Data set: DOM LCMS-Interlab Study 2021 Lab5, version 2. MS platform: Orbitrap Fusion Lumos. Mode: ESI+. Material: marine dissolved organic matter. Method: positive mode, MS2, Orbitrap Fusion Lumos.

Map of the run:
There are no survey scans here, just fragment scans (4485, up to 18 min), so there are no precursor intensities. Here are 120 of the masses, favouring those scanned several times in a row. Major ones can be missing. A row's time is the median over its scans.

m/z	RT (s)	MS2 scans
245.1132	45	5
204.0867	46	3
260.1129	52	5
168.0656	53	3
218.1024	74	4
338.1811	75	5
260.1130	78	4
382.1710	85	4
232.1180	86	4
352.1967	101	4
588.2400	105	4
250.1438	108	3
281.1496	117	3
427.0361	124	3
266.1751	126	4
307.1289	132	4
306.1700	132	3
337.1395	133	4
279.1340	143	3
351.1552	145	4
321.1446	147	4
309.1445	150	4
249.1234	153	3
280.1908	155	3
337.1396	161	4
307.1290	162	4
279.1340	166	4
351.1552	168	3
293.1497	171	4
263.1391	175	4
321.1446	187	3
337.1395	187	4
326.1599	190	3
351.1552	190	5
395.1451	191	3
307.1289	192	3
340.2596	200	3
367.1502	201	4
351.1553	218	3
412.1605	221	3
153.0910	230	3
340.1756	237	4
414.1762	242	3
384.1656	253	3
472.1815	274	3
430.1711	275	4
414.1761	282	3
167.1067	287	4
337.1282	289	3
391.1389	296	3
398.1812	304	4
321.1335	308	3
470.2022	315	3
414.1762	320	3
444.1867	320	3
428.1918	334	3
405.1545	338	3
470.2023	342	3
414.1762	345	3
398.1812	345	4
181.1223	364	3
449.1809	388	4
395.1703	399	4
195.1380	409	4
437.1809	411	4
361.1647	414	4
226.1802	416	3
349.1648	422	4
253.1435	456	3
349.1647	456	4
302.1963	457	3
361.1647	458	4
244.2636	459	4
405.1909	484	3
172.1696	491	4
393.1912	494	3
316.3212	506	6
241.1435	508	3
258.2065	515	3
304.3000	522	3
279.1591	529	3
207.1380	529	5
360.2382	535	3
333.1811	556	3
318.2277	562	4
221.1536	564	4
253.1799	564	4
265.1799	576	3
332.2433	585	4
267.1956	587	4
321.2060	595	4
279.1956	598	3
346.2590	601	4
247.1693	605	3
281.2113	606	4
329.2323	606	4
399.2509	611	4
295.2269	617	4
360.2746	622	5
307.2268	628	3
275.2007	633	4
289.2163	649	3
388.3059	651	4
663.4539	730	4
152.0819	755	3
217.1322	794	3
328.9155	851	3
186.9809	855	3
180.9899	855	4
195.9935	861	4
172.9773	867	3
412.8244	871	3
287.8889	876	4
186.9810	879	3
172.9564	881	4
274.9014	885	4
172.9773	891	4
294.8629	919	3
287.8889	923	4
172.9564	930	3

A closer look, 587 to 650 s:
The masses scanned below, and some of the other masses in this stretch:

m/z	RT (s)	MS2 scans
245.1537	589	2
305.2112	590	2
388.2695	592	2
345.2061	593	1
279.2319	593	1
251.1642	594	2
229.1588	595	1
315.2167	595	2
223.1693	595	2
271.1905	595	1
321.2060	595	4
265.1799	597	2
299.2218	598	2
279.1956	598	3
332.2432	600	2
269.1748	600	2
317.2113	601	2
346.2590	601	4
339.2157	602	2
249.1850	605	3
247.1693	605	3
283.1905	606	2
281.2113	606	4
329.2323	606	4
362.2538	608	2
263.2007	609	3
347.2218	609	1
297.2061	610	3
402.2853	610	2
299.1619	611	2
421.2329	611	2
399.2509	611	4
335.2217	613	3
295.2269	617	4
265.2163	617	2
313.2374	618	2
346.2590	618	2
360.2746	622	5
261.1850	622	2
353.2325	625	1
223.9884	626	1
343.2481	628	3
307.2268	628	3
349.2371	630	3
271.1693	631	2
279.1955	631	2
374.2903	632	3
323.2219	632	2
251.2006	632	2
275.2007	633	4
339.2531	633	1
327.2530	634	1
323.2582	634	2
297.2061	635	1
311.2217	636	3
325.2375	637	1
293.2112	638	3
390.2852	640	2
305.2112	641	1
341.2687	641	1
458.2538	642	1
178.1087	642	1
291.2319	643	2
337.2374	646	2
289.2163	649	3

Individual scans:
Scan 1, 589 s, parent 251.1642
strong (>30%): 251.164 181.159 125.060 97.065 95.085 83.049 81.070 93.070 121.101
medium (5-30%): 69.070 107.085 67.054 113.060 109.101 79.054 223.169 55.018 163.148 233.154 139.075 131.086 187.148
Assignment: The ion is C15H23O3+.
Annotated peaks: 251.164: C15H23O3+ precursor; 233.154: C15H21O2+ (loss of H2O); 223.169: C14H23O2+ (loss of CO); 187.148: C14H19+ (loss of CH2O2 + H2O); 181.159: C12H21O+ (loss of C3H2O2); 163.148: C12H19+ (loss of C3H4O3); 139.075: C8H11O2+ (loss of C7H12O); 131.086: C10H11+ (loss of C5H12O3); 125.060: C7H9O2+ (loss of C8H14O); 121.101: C9H13+ (loss of C6H10O3); 113.060: C6H9O2+ (loss of C9H14O); 109.101: C8H13+ (loss of C7H10O3); 107.085: C8H11+ (loss of C7H12O3); 97.065: C6H9O+ (loss of C9H14O2); 95.085: C7H11+ (loss of C8H12O3); 93.070: C7H9+ (loss of C8H14O3); 83.049: C5H7O+ (loss of C10H16O2); 81.070: C6H9+ (loss of C9H14O3); 79.054: C6H7+ (loss of C9H16O3); 69.070: C5H9+ (loss of C10H14O3); 67.054: C5H7+ (loss of C10H16O3); 55.018: C3H3O+ (loss of C12H20O2)

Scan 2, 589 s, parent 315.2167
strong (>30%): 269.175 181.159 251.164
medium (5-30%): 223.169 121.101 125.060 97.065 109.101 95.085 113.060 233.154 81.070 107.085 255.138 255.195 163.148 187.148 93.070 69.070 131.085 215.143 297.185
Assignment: C17H31O5+; most likely C17H30O5 as [M+H]+. No structure assigned.
Annotated peaks: 269.175: C15H25O4+ (loss of C2H6O); 255.195: C15H27O3+ (loss of C2H4O2); 251.164: C15H23O3+; 233.154: C15H21O2+; 223.169: C14H23O2+ (loss of C3H8O3); 215.143: C15H19O+; 187.148: C14H19+; 181.159: C12H21O+ (loss of C5H10O4); 163.148: C12H19+ (loss of C5H12O5); 131.085: C10H11+; 125.060: C7H9O2+ (loss of C10H22O3); 121.101: C9H13+ (loss of C8H18O5); 113.060: C6H9O2+; 109.101: C8H13+; 107.085: C8H11+; 97.065: C6H9O+; 95.085: C7H11+; 93.070: C7H9+; 81.070: C6H9+; 69.070: C5H9+

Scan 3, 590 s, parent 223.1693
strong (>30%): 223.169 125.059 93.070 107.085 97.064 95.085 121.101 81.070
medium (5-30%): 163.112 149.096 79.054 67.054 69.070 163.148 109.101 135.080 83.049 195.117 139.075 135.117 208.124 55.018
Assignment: The ion is C14H23O2+.
Annotated peaks: 223.169: C14H23O2+ precursor; 163.148: C12H19+ (loss of C2H4O2); 163.112: C11H15O+ (loss of C3H8O); 149.096: C10H13O+ (loss of C4H10O); 139.075: C8H11O2+ (loss of C6H12); 135.117: C10H15+ (loss of C4H8O2); 135.080: C9H11O+ (loss of C5H12O); 125.059: C7H9O2+ (loss of C7H14); 121.101: C9H13+ (loss of C5H10O2); 109.101: C8H13+ (loss of C6H10O2); 107.085: C8H11+ (loss of C6H12O2); 97.064: C6H9O+ (loss of C8H14O); 95.085: C7H11+ (loss of C7H12O2); 93.070: C7H9+ (loss of C7H14O2); 83.049: C5H7O+ (loss of C9H16O); 81.070: C6H9+ (loss of C8H14O2); 79.054: C6H7+ (loss of C8H16O2); 69.070: C5H9+ (loss of C9H14O2); 67.054: C5H7+ (loss of C9H16O2); 55.018: C3H3O+ (loss of C11H20O)

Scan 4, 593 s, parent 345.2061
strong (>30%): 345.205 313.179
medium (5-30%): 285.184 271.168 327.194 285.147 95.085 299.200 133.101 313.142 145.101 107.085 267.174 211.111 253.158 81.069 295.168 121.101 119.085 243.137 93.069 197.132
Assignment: The ion is C21H29O4+.
Annotated peaks: 345.205: C21H29O4+ precursor; 327.194: C21H27O3+ (loss of H2O); 313.179: C20H25O3+ (loss of CH4O); 299.200: C20H27O2+ (loss of CH2O2); 295.168: C20H23O2+; 285.184: C19H25O2+ (loss of C2H4O2); 285.147: C18H21O3+ (loss of C3H8O); 271.168: C18H23O2+ (loss of C3H6O2); 267.174: C19H23O+ (loss of C2H6O3); 253.158: C18H21O+ (loss of C3H8O3); 243.137: C16H19O2+ (loss of C5H10O2); 211.111: C15H15O+ (loss of C6H14O3); 197.132: C15H17+ (loss of C6H12O4); 145.101: C11H13+; 133.101: C10H13+; 121.101: C9H13+; 119.085: C9H11+; 107.085: C8H11+; 95.085: C7H11+; 93.069: C7H9+; 81.069: C6H9+

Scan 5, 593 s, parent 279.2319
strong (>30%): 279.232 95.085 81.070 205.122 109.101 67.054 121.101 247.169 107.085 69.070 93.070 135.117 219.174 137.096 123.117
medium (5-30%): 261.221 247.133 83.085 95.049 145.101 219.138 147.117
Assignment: The ion is C18H31O2+.
Annotated peaks: 279.232: C18H31O2+ precursor; 261.221: C18H29O+ (loss of H2O); 219.174: C15H23O+ (loss of C3H8O); 147.117: C11H15+ (loss of C7H16O2); 145.101: C11H13+; 137.096: C9H13O+ (loss of C9H18O); 135.117: C10H15+ (loss of C8H16O2); 123.117: C9H15+ (loss of C9H16O2); 121.101: C9H13+ (loss of C9H18O2); 109.101: C8H13+ (loss of C10H18O2); 107.085: C8H11+ (loss of C10H20O2); 95.085: C7H11+ (loss of C11H20O2); 95.049: C6H7O+ (loss of C12H24O); 93.070: C7H9+ (loss of C11H22O2); 83.085: C6H11+ (loss of C12H20O2); 81.070: C6H9+ (loss of C12H22O2); 69.070: C5H9+; 67.054: C5H7+

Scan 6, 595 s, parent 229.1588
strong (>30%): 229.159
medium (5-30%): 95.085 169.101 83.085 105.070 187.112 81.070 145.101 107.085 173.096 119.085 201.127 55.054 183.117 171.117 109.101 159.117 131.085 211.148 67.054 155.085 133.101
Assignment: The ion is C16H21O+.
Annotated peaks: 229.159: C16H21O+ precursor; 211.148: C16H19+ (loss of H2O); 201.127: C14H17O+ (loss of C2H4); 187.112: C13H15O+ (loss of C3H6); 183.117: C14H15+ (loss of C2H6O); 173.096: C12H13O+ (loss of C4H8); 171.117: C13H15+ (loss of C3H6O); 169.101: C13H13+ (loss of C3H8O); 159.117: C12H15+ (loss of C4H6O); 155.085: C12H11+ (loss of C4H10O); 145.101: C11H13+ (loss of C5H8O); 133.101: C10H13+ (loss of C6H8O); 131.085: C10H11+ (loss of C6H10O); 119.085: C9H11+ (loss of C7H10O); 109.101: C8H13+ (loss of C8H8O); 107.085: C8H11+ (loss of C8H10O); 105.070: C8H9+ (loss of C8H12O); 95.085: C7H11+ (loss of C9H10O); 83.085: C6H11+ (loss of C10H10O); 81.070: C6H9+ (loss of C10H12O); 67.054: C5H7+ (loss of C11H14O); 55.054: C4H7+ (loss of C12H14O)

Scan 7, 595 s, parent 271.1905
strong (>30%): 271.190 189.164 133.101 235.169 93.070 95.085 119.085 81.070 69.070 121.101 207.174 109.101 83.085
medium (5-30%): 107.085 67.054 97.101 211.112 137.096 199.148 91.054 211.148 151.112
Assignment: The ion is C15H27O4+. Class: Fatty Acyls.
Annotated peaks: 271.190: C15H27O4+ precursor; 235.169: C15H23O2+ (loss of 2 H2O); 207.174: C14H23O+ (loss of CH2O2 + H2O); 199.148: C15H19+; 189.164: C14H21+; 151.112: C10H15O+ (loss of C5H12O3); 137.096: C9H13O+ (loss of C6H14O3); 133.101: C10H13+; 121.101: C9H13+ (loss of C6H14O4); 119.085: C9H11+; 109.101: C8H13+ (loss of C7H14O4); 107.085: C8H11+ (loss of C7H16O4); 97.101: C7H13+ (loss of C8H14O4); 95.085: C7H11+ (loss of C8H16O4); 93.070: C7H9+ (loss of C8H18O4); 91.054: C7H7+; 83.085: C6H11+ (loss of C9H16O4); 81.070: C6H9+ (loss of C9H18O4); 69.070: C5H9+; 67.054: C5H7+

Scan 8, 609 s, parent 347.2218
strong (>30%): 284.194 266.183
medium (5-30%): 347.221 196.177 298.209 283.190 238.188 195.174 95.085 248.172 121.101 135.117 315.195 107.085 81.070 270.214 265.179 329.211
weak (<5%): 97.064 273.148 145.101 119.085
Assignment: C21H31O4+; most likely C21H30O4 as [M+H]+. No structure assigned. Some main peaks are unassigned, so the spectrum may be mixed.

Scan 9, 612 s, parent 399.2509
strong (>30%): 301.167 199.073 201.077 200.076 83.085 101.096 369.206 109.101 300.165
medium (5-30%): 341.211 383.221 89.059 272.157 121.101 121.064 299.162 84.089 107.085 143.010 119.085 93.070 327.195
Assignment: The ion is C18H40O7P+. Class: Organic phosphoric acids and derivatives. A better scan would help confirm this.
Annotated peaks: 299.162: C12H28O6P+ (loss of C6H12O); 199.073: C6H16O5P+; 143.010: C2H8O5P+; 121.101: C9H13+; 121.064: C8H9O+; 119.085: C9H11+; 109.101: C8H13+; 107.085: C8H11+; 101.096: C6H13O+; 93.070: C7H9+; 89.059: C4H9O2+; 83.085: C6H11+

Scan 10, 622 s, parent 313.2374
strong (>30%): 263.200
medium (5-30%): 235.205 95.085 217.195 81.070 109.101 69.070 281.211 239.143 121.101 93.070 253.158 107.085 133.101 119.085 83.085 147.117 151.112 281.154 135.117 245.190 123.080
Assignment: C18H33O4+; most likely C18H32O4 as [M+H]+. No structure assigned.
Annotated peaks: 281.211: C17H29O3+ (loss of CH4O); 263.200: C17H27O2+; 245.190: C17H25O+; 235.205: C16H27O+ (loss of C2H6O3); 217.195: C16H25+; 151.112: C10H15O+ (loss of C8H18O3); 147.117: C11H15+; 135.117: C10H15+ (loss of C8H18O4); 133.101: C10H13+; 123.080: C8H11O+ (loss of C10H22O3); 121.101: C9H13+ (loss of C9H20O4); 119.085: C9H11+; 109.101: C8H13+; 107.085: C8H11+; 95.085: C7H11+; 93.070: C7H9+; 83.085: C6H11+; 81.070: C6H9+; 69.070: C5H9+

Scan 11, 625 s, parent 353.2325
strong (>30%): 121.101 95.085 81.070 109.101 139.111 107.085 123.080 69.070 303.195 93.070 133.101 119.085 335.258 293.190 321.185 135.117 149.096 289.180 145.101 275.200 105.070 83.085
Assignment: C20H33O5+; most likely C20H32O5 as [M+H]+. No structure assigned.
Annotated peaks: 303.195: C19H27O3+; 289.180: C18H25O3+; 275.200: C18H27O2+ (loss of C2H6O3); 149.096: C10H13O+; 145.101: C11H13+; 139.111: C9H15O+; 135.117: C10H15+; 133.101: C10H13+; 123.080: C8H11O+; 121.101: C9H13+; 119.085: C9H11+; 109.101: C8H13+; 107.085: C8H11+; 105.070: C8H9+; 95.085: C7H11+; 93.070: C7H9+; 83.085: C6H11+; 81.070: C6H9+; 69.070: C5H9+

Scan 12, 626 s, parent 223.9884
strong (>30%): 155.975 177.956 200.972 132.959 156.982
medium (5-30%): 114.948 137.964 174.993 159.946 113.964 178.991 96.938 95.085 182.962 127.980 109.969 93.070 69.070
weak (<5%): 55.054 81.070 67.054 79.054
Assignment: Reads as inorganic or metal-containing ion.

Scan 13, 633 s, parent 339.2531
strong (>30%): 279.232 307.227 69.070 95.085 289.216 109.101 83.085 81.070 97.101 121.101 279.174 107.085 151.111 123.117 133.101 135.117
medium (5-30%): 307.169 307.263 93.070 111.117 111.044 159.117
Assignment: The ion is C20H35O4+.
Annotated peaks: 307.227: C19H31O3+ (loss of CH4O); 289.216: C19H29O2+; 279.232: C18H31O2+ (loss of C2H4O2); 159.117: C12H15+; 151.111: C10H15O+ (loss of C10H20O3); 135.117: C10H15+; 133.101: C10H13+; 123.117: C9H15+; 121.101: C9H13+; 111.117: C8H15+; 111.044: C6H7O2+; 109.101: C8H13+; 107.085: C8H11+; 97.101: C7H13+; 95.085: C7H11+; 93.070: C7H9+; 83.085: C6H11+; 81.070: C6H9+; 69.070: C5H9+

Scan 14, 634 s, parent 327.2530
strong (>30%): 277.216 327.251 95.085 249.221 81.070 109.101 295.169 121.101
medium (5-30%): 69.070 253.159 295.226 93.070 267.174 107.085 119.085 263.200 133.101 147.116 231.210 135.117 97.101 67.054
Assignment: The ion is C19H35O4+.
Annotated peaks: 327.251: C19H35O4+ precursor; 295.226: C18H31O3+ (loss of CH4O); 277.216: C18H29O2+; 263.200: C17H27O2+; 249.221: C17H29O+ (loss of C2H6O3); 231.210: C17H27+; 147.116: C11H15+; 135.117: C10H15+ (loss of C9H20O4); 133.101: C10H13+; 121.101: C9H13+; 119.085: C9H11+; 109.101: C8H13+; 107.085: C8H11+; 97.101: C7H13+; 95.085: C7H11+; 93.070: C7H9+; 81.070: C6H9+; 69.070: C5H9+; 67.054: C5H7+

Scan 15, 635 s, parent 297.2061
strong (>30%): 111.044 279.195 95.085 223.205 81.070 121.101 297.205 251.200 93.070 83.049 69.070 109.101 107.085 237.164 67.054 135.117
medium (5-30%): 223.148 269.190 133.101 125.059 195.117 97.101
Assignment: The ion is C17H29O4+.
Annotated peaks: 297.205: C17H29O4+ precursor; 279.195: C17H27O3+ (loss of H2O); 251.200: C16H27O2+ (loss of CH2O2); 223.205: C15H27O+ (loss of C2H2O3); 195.117: C15H15+; 135.117: C10H15+ (loss of C7H14O4); 133.101: C10H13+ (loss of C7H16O4); 125.059: C7H9O2+ (loss of C10H20O2); 121.101: C9H13+ (loss of C8H16O4); 111.044: C6H7O2+ (loss of C11H22O2); 109.101: C8H13+ (loss of C9H16O4); 107.085: C8H11+ (loss of C9H18O4); 97.101: C7H13+; 95.085: C7H11+; 93.070: C7H9+; 83.049: C5H7O+; 81.070: C6H9+; 69.070: C5H9+; 67.054: C5H7+

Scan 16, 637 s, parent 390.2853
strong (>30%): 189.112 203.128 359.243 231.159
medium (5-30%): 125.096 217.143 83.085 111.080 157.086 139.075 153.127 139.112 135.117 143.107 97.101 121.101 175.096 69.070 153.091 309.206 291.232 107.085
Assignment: C20H40NO6+; most likely C20H36O6 as [M+NH4]+. No structure assigned.
Annotated peaks: 359.243: C19H35O6+ (loss of CH5N); 309.206: C18H29O4+; 291.232: C19H31O2+; 231.159: C12H23O4+ (loss of C8H17NO2); 217.143: C11H21O4+ (loss of C9H19NO2); 203.128: C10H19O4+ (loss of C10H21NO2); 189.112: C9H17O4+; 175.096: C8H15O4+; 157.086: C8H13O3+; 153.127: C10H17O+; 153.091: C9H13O2+; 143.107: C8H15O2+; 139.112: C9H15O+; 139.075: C8H11O2+; 135.117: C10H15+; 125.096: C8H13O+; 121.101: C9H13+; 111.080: C7H11O+; 107.085: C8H11+; 97.101: C7H13+; 83.085: C6H11+; 69.070: C5H9+

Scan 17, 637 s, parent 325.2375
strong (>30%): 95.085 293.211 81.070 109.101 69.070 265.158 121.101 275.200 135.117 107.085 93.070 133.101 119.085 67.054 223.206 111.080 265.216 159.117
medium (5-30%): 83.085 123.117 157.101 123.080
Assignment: The ion is C19H33O4+.
Annotated peaks: 293.211: C18H29O3+ (loss of CH4O); 275.200: C18H27O2+; 265.216: C17H29O2+ (loss of C2H4O2); 223.206: C15H27O+ (loss of C4H6O3); 159.117: C12H15+; 157.101: C12H13+; 135.117: C10H15+ (loss of C9H18O4); 133.101: C10H13+ (loss of C9H20O4); 123.117: C9H15+; 123.080: C8H11O+; 121.101: C9H13+; 119.085: C9H11+; 111.080: C7H11O+; 109.101: C8H13+; 107.085: C8H11+; 95.085: C7H11+; 93.070: C7H9+; 83.085: C6H11+; 81.070: C6H9+; 69.070: C5H9+; 67.054: C5H7+

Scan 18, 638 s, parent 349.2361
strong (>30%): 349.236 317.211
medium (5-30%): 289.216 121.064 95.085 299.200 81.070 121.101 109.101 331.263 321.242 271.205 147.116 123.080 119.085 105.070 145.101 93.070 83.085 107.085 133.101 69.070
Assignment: Ion formula probably C21H33O4+.
Annotated peaks: 349.236: C21H33O4+ precursor; 321.242: C20H33O3+ (loss of CO); 317.211: C20H29O3+ (loss of CH4O); 299.200: C20H27O2+; 289.216: C19H29O2+ (loss of C2H4O2); 271.205: C19H27O+ (loss of C2H6O3); 147.116: C11H15+; 145.101: C11H13+; 133.101: C10H13+; 123.080: C8H11O+; 121.101: C9H13+; 121.064: C8H9O+; 119.085: C9H11+; 109.101: C8H13+; 107.085: C8H11+; 105.070: C8H9+; 95.085: C7H11+; 93.070: C7H9+; 83.085: C6H11+; 81.070: C6H9+; 69.070: C5H9+

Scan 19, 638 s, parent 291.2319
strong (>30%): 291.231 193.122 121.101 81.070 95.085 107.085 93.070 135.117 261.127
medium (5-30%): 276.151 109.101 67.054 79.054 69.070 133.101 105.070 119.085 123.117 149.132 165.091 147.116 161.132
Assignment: The ion is C19H31O2+.
Annotated peaks: 291.231: C19H31O2+ precursor; 193.122: C12H17O2+ (loss of C7H14); 165.091: C10H13O2+ (loss of C9H18); 161.132: C12H17+ (loss of C7H14O2); 149.132: C11H17+ (loss of C8H14O2); 147.116: C11H15+ (loss of C8H16O2); 135.117: C10H15+ (loss of C9H16O2); 133.101: C10H13+ (loss of C9H18O2); 123.117: C9H15+ (loss of C10H16O2); 121.101: C9H13+ (loss of C10H18O2); 119.085: C9H11+ (loss of C10H20O2); 109.101: C8H13+ (loss of C11H18O2); 107.085: C8H11+ (loss of C11H20O2); 105.070: C8H9+ (loss of C11H22O2); 95.085: C7H11+ (loss of C12H20O2); 93.070: C7H9+ (loss of C12H22O2); 81.070: C6H9+; 79.054: C6H7+; 69.070: C5H9+; 67.054: C5H7+

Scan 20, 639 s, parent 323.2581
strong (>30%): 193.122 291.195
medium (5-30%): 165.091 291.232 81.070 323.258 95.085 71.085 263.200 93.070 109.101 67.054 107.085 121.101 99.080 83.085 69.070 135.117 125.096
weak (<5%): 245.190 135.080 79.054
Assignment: The ion is C20H35O3+.
Annotated peaks: 323.258: C20H35O3+ precursor; 291.232: C19H31O2+ (loss of CH4O); 263.200: C17H27O2+ (loss of C3H8O); 245.190: C17H25O+; 193.122: C12H17O2+ (loss of C8H18O); 165.091: C10H13O2+ (loss of C10H22O); 135.117: C10H15+ (loss of C10H20O3); 135.080: C9H11O+ (loss of C11H24O2); 125.096: C8H13O+ (loss of C12H22O2); 121.101: C9H13+; 109.101: C8H13+; 107.085: C8H11+; 99.080: C6H11O+; 95.085: C7H11+; 93.070: C7H9+; 83.085: C6H11+; 81.070: C6H9+; 79.054: C6H7+; 71.085: C5H11+; 69.070: C5H9+; 67.054: C5H7+

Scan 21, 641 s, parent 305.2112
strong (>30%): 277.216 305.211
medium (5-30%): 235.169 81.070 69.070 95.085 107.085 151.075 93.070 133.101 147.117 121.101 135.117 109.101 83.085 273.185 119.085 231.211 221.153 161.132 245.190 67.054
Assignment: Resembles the [M+H]+ spectrum of FA 18:4 (m/z 277.2162); the precursor differs by +CO. That gives C19H28O3 ([M+H]+). Treat the relationship as a lead only.
Annotated peaks: 305.211: C19H29O3+ precursor; 277.216: C18H29O2+ (loss of CO); 221.153: C14H21O2+ (loss of C5H8O); 161.132: C12H17+ (loss of C7H12O3); 151.075: C9H11O2+ (loss of C10H18O); 147.117: C11H15+ (loss of C8H14O3); 135.117: C10H15+ (loss of C9H14O3); 133.101: C10H13+ (loss of C9H16O3); 121.101: C9H13+ (loss of C10H16O3); 119.085: C9H11+ (loss of C10H18O3); 109.101: C8H13+ (loss of C11H16O3); 107.085: C8H11+ (loss of C11H18O3); 95.085: C7H11+; 93.070: C7H9+; 83.085: C6H11+; 81.070: C6H9+; 69.070: C5H9+; 67.054: C5H7+

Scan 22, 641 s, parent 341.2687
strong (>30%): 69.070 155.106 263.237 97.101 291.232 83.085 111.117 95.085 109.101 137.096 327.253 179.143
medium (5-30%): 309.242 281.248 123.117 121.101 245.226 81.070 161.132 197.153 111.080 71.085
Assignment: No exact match. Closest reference: FA 18:1;O methyl ester ([M+H-H2O]+ 295.2632), shifted by +46.0055 (+CH2O2). That gives C20H37O4+. The link is tentative.
Annotated peaks: 309.242: C19H33O3+ (loss of CH4O); 291.232: C19H31O2+; 263.237: C18H31O+ (loss of C2H6O3); 245.226: C18H29+; 197.153: C12H21O2+ (loss of C8H16O2); 179.143: C12H19O+ (loss of C8H18O3); 161.132: C12H17+; 155.106: C9H15O2+ (loss of C11H22O2); 137.096: C9H13O+; 123.117: C9H15+; 121.101: C9H13+; 111.117: C8H15+; 111.080: C7H11O+; 109.101: C8H13+; 97.101: C7H13+; 95.085: C7H11+; 83.085: C6H11+; 81.070: C6H9+; 71.085: C5H11+; 69.070: C5H9+

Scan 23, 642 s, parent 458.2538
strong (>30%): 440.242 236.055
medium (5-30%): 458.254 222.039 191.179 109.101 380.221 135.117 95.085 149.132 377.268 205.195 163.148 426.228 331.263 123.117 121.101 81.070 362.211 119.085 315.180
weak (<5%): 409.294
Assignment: The ion is C26H36NO6+.
Annotated peaks: 458.254: C26H36NO6+ precursor; 440.242: C26H34NO5+ (loss of H2O); 380.221: C24H30NO3+ (loss of C2H6O3); 362.211: C24H28NO2+; 315.180: C16H27O6+ (loss of C10H9N); 236.055: C11H10NO5+; 222.039: C10H8NO5+; 205.195: C15H25+; 191.179: C14H23+; 163.148: C12H19+; 149.132: C11H17+; 135.117: C10H15+; 123.117: C9H15+; 121.101: C9H13+; 119.085: C9H11+; 109.101: C8H13+; 95.085: C7H11+; 81.070: C6H9+

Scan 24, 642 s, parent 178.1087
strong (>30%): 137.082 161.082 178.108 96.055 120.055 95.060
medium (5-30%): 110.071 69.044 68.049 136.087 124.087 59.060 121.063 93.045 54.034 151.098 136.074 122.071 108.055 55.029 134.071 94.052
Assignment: The ion is C8H12N5+.
Annotated peaks: 178.108: C8H12N5+ precursor; 161.082: C8H9N4+ (loss of NH3); 151.098: C7H11N4+ (loss of HCN); 137.082: C6H9N4+ (loss of C2H3N); 136.087: C7H10N3+ (loss of CH2N2); 136.074: C6H8N4+•; 134.071: C7H8N3+ (loss of CH4N2); 124.087: C6H10N3+ (loss of C2H2N2); 122.071: C6H8N3+ (loss of C2H4N2); 121.063: C6H7N3+•; 120.055: C6H6N3+ (loss of C2H6N2); 110.071: C5H8N3+ (loss of C3H4N2); 108.055: C5H6N3+ (loss of C3H6N2); 96.055: C4H6N3+ (loss of C4H6N2); 95.060: C5H7N2+ (loss of C3H5N3); 93.045: C5H5N2+ (loss of C3H7N3); 69.044: C3H5N2+ (loss of C5H7N3); 68.049: C4H6N+ (loss of C4H6N4); 59.060: C2H7N2+ (loss of C6H5N3); 55.029: C2H3N2+ (loss of C6H9N3); 54.034: C3H4N+ (loss of C5H8N4)

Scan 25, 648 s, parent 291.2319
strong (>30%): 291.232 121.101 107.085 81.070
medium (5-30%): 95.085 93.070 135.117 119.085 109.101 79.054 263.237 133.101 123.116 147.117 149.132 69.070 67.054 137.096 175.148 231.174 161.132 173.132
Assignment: The ion is C19H31O2+. Class: Fatty Acyls.
Annotated peaks: 291.232: C19H31O2+ precursor; 263.237: C18H31O+ (loss of CO); 231.174: C16H23O+ (loss of C3H8O); 175.148: C13H19+ (loss of C6H12O2); 173.132: C13H17+ (loss of C6H14O2); 161.132: C12H17+ (loss of C7H14O2); 149.132: C11H17+ (loss of C8H14O2); 147.117: C11H15+ (loss of C8H16O2); 137.096: C9H13O+ (loss of C10H18O); 135.117: C10H15+ (loss of C9H16O2); 133.101: C10H13+ (loss of C9H18O2); 123.116: C9H15+ (loss of C10H16O2); 121.101: C9H13+ (loss of C10H18O2); 119.085: C9H11+ (loss of C10H20O2); 109.101: C8H13+ (loss of C11H18O2); 107.085: C8H11+ (loss of C11H20O2); 95.085: C7H11+ (loss of C12H20O2); 93.070: C7H9+ (loss of C12H22O2); 81.070: C6H9+; 79.054: C6H7+; 69.070: C5H9+; 67.054: C5H7+

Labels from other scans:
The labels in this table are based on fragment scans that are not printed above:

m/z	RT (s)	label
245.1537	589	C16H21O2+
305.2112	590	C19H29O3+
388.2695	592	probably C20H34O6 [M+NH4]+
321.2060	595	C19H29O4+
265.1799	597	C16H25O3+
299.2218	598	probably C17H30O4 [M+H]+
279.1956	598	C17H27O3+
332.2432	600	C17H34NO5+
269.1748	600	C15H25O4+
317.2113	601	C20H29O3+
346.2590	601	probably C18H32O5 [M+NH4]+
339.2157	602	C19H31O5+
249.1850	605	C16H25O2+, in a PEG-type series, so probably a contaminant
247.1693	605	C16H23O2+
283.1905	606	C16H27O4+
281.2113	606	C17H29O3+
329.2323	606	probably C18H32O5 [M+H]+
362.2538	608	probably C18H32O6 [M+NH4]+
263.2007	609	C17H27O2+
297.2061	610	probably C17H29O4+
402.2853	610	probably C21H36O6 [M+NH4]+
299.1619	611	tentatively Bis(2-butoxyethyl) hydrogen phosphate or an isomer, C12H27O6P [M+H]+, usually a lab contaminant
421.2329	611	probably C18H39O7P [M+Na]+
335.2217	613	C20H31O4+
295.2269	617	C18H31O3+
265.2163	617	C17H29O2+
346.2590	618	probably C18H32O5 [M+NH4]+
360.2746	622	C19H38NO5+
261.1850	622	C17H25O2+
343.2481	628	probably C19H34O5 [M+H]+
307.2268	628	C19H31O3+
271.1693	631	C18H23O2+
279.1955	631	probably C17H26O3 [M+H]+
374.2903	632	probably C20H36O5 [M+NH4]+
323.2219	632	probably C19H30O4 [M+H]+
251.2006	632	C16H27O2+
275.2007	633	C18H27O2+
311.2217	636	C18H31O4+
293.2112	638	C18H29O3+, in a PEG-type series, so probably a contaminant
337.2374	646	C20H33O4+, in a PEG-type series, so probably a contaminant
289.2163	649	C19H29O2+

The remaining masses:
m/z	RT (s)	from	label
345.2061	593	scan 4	C21H29O4+
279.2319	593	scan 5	C18H31O2+
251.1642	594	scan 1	C15H23O3+
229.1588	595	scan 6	C16H21O+
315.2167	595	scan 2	probably C17H30O5 [M+H]+
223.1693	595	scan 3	C14H23O2+
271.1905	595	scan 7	C15H27O4+
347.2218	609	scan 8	probably C21H30O4 [M+H]+ (the spectrum may be mixed)
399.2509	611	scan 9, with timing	probably [M+H]+ of the molecule that gives 421.2329 (C18H39O7P)
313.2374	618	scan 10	probably C18H32O4 [M+H]+
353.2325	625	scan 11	probably C20H32O5 [M+H]+
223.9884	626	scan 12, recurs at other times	probably an inorganic or metal-containing ion (perhaps background, or a peak's tail)
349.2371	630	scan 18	tentatively C21H33O4+
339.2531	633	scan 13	C20H35O4+
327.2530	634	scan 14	C19H35O4+
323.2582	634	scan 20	C20H35O3+
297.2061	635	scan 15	C17H29O4+
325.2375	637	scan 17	C19H33O4+
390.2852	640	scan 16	probably C20H36O6 [M+NH4]+
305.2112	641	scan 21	probably C19H28O3 [M+H]+
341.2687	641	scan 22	C20H37O4+
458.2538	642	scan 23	C26H36NO6+
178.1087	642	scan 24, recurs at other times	C8H12N5+ (perhaps background, or a peak's tail)
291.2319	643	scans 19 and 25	C19H31O2+

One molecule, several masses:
- At 611 s, 2 masses probably come from one molecule, C18H39O7P: 421.2329 [M+Na]+ and 399.2509 [M+H]+.